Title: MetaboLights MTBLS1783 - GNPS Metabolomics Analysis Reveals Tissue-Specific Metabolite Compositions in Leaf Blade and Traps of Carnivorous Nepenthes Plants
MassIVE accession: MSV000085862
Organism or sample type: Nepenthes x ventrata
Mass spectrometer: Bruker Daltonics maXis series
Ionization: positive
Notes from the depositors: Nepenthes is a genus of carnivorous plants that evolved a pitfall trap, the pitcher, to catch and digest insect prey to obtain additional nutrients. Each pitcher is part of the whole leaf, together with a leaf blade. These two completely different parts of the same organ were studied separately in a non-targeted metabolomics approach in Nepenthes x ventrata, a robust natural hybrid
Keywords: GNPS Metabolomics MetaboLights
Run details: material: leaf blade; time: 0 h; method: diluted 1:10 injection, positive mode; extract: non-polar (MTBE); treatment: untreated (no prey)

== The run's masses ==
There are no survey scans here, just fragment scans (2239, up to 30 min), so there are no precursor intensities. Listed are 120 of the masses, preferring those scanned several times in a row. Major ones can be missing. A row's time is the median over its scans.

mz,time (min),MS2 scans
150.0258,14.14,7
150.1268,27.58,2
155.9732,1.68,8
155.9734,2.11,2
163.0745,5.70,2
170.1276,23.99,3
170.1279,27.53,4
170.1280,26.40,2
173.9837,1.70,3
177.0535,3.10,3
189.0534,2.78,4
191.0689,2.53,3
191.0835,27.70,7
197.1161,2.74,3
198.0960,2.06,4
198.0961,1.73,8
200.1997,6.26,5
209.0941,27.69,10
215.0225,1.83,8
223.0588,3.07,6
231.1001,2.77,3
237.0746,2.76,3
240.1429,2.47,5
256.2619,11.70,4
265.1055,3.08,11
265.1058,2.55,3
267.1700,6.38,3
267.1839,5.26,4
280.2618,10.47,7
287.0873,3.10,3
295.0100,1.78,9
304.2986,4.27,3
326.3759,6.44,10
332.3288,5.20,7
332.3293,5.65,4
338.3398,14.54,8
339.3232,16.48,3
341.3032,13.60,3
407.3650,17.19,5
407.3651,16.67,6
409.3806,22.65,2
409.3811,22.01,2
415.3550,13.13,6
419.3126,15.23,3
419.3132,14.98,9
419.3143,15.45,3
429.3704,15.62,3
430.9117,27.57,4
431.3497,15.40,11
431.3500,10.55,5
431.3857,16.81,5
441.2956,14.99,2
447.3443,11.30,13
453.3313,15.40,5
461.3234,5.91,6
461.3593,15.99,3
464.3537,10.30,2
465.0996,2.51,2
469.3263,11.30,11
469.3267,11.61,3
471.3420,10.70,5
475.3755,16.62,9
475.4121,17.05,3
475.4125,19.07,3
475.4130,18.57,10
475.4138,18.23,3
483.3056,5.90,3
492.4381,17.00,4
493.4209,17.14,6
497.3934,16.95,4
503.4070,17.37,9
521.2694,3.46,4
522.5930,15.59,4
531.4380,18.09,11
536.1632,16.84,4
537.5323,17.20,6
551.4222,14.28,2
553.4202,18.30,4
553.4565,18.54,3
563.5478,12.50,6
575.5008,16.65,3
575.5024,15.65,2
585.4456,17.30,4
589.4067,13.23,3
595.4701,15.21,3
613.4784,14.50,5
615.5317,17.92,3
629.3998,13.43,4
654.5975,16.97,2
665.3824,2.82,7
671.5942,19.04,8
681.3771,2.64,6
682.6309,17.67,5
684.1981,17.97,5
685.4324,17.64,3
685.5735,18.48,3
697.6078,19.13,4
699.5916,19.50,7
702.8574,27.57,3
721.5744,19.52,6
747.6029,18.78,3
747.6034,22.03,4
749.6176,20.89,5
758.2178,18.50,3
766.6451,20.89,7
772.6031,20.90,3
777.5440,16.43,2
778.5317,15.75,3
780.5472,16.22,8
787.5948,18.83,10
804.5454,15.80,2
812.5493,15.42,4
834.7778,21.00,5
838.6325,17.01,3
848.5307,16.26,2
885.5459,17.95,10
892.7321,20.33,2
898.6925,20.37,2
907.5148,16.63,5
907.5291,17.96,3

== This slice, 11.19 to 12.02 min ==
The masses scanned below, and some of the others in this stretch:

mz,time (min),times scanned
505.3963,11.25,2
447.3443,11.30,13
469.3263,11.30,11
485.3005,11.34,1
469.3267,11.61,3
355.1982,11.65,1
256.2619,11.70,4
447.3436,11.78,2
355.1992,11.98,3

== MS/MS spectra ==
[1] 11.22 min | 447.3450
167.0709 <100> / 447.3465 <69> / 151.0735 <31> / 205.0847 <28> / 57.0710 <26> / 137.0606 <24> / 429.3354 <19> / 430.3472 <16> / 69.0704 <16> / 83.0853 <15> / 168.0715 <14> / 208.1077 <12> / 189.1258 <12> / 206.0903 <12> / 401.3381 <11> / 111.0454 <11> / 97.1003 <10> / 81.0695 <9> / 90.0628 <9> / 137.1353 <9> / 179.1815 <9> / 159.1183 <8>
Ion formula probably C28H47O4+.
Possible structures for C28H46O4 [M+H]+ (probability):
  13'-Carboxy-gamma-tocopherol, Cc1c(O)cc2c(c1C)OC(C)(CCCC(C)CCCC(C)CCCC(C)C(=O)O)CC2 0.07
  Cc1cc(O)cc2c1OC(C)(CCCC(C)CCCC(C)CCC(C)C(C)C(=O)O)CC2 0.04
  none of these 0.89
Assigned peaks:
  69.0704 C5H9+
  81.0695 C6H9+
  83.0853 C6H11+
  97.1003 C7H13+
  167.0709 C9H11O3+
  205.0847 C12H13O3+
  429.3354 C28H45O3+ (loss of H2O)
  447.3465 C28H47O4+ (precursor)

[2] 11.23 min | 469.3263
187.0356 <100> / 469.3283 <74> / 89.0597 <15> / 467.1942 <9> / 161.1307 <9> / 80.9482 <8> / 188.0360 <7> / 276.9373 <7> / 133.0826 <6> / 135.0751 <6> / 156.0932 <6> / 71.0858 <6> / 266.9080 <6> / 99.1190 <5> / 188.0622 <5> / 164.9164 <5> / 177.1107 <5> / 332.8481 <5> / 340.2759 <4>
Ion formula probably C28H46NaO4+. Another ion of the same compound would help confirm this.
Assigned peaks:
  71.0858 C5H11+
  187.0356 C9H8NaO3+
  469.3283 C28H46NaO4+ (precursor)

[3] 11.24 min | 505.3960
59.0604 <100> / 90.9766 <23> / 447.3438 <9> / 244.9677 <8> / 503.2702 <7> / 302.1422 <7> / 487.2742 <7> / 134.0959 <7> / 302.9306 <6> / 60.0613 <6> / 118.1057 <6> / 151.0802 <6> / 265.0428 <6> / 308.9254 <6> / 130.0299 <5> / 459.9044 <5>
Ranked ion formulas (unconfirmed): C30H53N2O4+ 0.11. Fragments with one fitting formula: 134.0959 C9H12N+, 59.0604 C2H7N2+.

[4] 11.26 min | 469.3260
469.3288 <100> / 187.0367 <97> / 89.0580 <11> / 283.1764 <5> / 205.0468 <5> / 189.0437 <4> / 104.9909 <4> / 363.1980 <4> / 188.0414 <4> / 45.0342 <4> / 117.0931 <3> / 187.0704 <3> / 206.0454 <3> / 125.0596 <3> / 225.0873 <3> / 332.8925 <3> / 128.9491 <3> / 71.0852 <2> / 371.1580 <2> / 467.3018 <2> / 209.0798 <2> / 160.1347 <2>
Ion formula probably C28H46NaO4+. Another ion of the same compound would help confirm this.
Assigned peaks:
  187.0367 C9H8NaO3+
  205.0468 C9H10NaO4+
  469.3288 C28H46NaO4+ (precursor)

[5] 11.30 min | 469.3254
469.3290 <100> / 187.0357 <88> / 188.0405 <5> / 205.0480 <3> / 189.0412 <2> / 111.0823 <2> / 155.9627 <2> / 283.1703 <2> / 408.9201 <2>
Ion formula probably C28H46NaO4+. Another ion of the same compound would help confirm this.
Assigned peaks:
  187.0357 C9H8NaO3+
  469.3290 C28H46NaO4+ (precursor)

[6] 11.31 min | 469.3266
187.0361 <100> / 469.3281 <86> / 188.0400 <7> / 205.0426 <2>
Ion formula probably C28H46NaO4+. Another ion of the same compound would help confirm this.
Assigned peaks:
  187.0361 C9H8NaO3+
  469.3281 C28H46NaO4+ (precursor)

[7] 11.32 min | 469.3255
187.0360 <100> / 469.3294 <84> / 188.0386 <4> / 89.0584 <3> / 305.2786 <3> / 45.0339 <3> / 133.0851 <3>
Ion formula probably C28H46NaO4+. Another ion of the same compound would help confirm this.
Assigned peaks:
  187.0360 C9H8NaO3+
  469.3294 C28H46NaO4+ (precursor)

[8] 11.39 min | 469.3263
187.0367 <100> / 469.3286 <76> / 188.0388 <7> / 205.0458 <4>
Ion formula probably C28H46NaO4+. Another ion of the same compound would help confirm this.
Assigned peaks:
  187.0367 C9H8NaO3+
  205.0458 C9H10NaO4+
  469.3286 C28H46NaO4+ (precursor)

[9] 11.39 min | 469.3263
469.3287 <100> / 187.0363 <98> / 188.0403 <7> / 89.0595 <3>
Ion formula probably C28H46NaO4+. Another ion of the same compound would help confirm this.
Assigned peaks:
  187.0363 C9H8NaO3+
  469.3287 C28H46NaO4+ (precursor)

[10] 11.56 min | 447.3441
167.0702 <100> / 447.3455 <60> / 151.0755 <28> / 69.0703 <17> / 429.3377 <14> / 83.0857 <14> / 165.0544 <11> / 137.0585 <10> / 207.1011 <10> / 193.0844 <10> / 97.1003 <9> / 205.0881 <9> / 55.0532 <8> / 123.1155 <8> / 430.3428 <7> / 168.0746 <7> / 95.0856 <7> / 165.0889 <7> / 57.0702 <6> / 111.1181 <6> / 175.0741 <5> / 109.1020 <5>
The ion is C28H47O4+.
Assigned peaks:
  55.0532 C4H7+
  57.0702 C4H9+
  69.0703 C5H9+
  83.0857 C6H11+
  95.0856 C7H11+
  97.1003 C7H13+
  137.0585 C8H9O2+
  151.0755 C9H11O2+
  165.0544 C9H9O3+
  167.0702 C9H11O3+
  175.0741 C11H11O2+
  207.1011 C12H15O3+
  447.3455 C28H47O4+ (precursor)

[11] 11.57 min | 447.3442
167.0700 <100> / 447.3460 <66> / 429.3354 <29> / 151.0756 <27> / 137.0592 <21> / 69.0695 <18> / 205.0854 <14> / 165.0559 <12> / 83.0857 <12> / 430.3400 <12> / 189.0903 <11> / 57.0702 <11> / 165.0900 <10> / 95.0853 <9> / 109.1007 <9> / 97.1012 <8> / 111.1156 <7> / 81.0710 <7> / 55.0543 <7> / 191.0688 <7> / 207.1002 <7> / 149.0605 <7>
The ion is C28H47O4+.
Assigned peaks:
  55.0543 C4H7+
  57.0702 C4H9+
  69.0695 C5H9+
  83.0857 C6H11+
  95.0853 C7H11+
  97.1012 C7H13+
  109.1007 C8H13+
  111.1156 C8H15+
  137.0592 C8H9O2+
  151.0756 C9H11O2+
  165.0900 C10H13O2+
  167.0700 C9H11O3+
  189.0903 C12H13O2+
  205.0854 C12H13O3+
  207.1002 C12H15O3+
  429.3354 C28H45O3+ (loss of H2O)
  447.3460 C28H47O4+ (precursor)

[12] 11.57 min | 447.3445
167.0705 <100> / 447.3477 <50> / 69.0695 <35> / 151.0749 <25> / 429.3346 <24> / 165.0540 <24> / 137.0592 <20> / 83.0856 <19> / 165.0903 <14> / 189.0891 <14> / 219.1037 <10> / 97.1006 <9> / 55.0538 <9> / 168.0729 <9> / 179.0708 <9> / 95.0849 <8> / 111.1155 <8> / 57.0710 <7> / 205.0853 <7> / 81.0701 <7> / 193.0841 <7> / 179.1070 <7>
The ion is C28H47O4+.
Assigned peaks:
  55.0538 C4H7+
  69.0695 C5H9+
  81.0701 C6H9+
  83.0856 C6H11+
  95.0849 C7H11+
  97.1006 C7H13+
  137.0592 C8H9O2+
  151.0749 C9H11O2+
  165.0540 C9H9O3+
  165.0903 C10H13O2+
  167.0705 C9H11O3+
  179.0708 C10H11O3+
  179.1070 C11H15O2+
  205.0853 C12H13O3+
  429.3346 C28H45O3+ (loss of H2O)
  447.3477 C28H47O4+ (precursor)

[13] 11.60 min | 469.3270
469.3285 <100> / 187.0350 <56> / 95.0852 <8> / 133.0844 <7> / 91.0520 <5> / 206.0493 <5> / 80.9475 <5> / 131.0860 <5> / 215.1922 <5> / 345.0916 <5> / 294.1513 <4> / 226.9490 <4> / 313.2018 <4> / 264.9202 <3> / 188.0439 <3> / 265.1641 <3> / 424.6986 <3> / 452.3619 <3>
Ion formula probably C28H46NaO4+. Another ion of the same compound would help confirm this.

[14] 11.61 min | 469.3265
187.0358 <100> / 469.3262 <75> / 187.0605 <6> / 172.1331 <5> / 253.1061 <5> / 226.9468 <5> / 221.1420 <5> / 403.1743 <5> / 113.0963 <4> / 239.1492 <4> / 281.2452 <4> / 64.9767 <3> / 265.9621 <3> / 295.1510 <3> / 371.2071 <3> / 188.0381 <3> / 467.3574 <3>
Ion formula probably C28H46NaO4+. Another ion of the same compound would help confirm this.
Assigned peaks:
  187.0358 C9H8NaO3+
  469.3262 C28H46NaO4+ (precursor)

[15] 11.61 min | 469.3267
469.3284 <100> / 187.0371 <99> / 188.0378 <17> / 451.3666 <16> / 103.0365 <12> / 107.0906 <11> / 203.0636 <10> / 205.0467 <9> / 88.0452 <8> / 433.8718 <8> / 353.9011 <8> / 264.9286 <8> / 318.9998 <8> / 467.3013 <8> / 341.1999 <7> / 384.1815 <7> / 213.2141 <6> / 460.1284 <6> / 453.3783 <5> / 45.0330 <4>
The ion is C28H46NaO4+. Another ion of the same compound would help confirm this.
Assigned peaks:
  45.0330 C2H5O+
  187.0371 C9H8NaO3+
  205.0467 C9H10NaO4+
  469.3284 C28H46NaO4+ (precursor)

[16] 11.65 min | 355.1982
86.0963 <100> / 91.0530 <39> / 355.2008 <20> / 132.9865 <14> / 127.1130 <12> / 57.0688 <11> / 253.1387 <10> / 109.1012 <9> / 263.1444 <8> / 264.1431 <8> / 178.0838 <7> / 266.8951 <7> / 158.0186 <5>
Ion formula probably C21H27N2O3+. A better scan would help confirm this.
Assigned peaks:
  57.0688 C4H9+
  86.0963 C5H12N+
  91.0530 C7H7+
  109.1012 C8H13+
  355.2008 C21H27N2O3+ (precursor)

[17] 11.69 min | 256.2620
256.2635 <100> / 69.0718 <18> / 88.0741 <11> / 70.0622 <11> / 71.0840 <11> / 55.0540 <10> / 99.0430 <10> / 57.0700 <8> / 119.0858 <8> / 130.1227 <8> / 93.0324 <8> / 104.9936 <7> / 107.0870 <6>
The ion is C16H34NO+.

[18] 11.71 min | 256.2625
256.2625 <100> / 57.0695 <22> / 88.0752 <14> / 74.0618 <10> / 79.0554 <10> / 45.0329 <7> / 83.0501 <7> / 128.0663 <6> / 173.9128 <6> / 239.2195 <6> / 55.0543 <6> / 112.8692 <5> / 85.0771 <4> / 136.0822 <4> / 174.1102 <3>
C16H34NO+; most likely C16H33NO as [M+H]+. No structure assigned.

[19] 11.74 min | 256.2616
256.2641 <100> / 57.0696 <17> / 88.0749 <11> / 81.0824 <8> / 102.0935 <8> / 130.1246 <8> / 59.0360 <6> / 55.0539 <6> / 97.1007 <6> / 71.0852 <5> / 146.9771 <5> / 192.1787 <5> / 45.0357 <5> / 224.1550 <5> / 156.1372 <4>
C16H34NO+; most likely C16H33NO as [M+H]+. No structure assigned.
Possible structures for C16H33NO [M+H]+ (probability):
  Palmitamide, CCCCCCCCCCCCCCCC(N)=O 0.29
  none of these 0.71
Assigned peaks:
  55.0539 C4H7+
  57.0696 C4H9+
  71.0852 C5H11+
  88.0749 C4H10NO+
  97.1007 C7H13+
  156.1372 C9H18NO+
  256.2641 C16H34NO+ (precursor)

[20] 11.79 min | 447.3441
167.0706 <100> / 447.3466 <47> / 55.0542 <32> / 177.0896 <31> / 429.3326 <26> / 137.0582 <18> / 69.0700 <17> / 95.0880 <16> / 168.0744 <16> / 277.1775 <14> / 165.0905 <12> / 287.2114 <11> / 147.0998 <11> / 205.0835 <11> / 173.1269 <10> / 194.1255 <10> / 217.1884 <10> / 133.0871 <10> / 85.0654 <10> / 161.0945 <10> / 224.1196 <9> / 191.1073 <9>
The ion is C28H47O4+.

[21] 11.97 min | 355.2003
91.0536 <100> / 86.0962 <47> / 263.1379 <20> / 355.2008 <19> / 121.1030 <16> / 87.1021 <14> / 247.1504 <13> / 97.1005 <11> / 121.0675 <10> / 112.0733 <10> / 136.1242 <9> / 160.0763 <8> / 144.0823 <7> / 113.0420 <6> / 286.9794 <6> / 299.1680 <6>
The ion is C21H27N2O3+. A better scan would help confirm this.
Assigned peaks:
  86.0962 C5H12N+
  91.0536 C7H7+
  97.1005 C7H13+
  160.0763 C10H10NO+
  263.1379 C14H19N2O3+ (loss of C7H8)
  355.2008 C21H27N2O3+ (precursor)

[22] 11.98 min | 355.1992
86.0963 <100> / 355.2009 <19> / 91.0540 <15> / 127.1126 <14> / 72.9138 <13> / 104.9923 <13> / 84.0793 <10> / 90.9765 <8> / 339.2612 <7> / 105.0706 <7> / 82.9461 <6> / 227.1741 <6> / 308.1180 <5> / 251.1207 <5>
The ion is C21H27N2O3+. A better scan would help confirm this.
Assigned peaks:
  86.0963 C5H12N+
  91.0540 C7H7+
  355.2009 C21H27N2O3+ (precursor)

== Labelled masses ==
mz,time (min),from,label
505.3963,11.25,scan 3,unknown
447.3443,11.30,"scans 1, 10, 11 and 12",tentatively C28H47O4+
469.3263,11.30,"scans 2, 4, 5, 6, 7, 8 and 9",tentatively C28H46NaO4+
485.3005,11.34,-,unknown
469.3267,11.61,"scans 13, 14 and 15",tentatively C28H46NaO4+
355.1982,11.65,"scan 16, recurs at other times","tentatively C21H27N2O3+ (perhaps background, or a peak's tail)"
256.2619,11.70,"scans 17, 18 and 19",probably C16H33NO [M+H]+
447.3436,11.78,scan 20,probably C28H47O4+
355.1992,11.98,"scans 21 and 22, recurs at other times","probably C21H27N2O3+ (perhaps background, or a peak's tail)"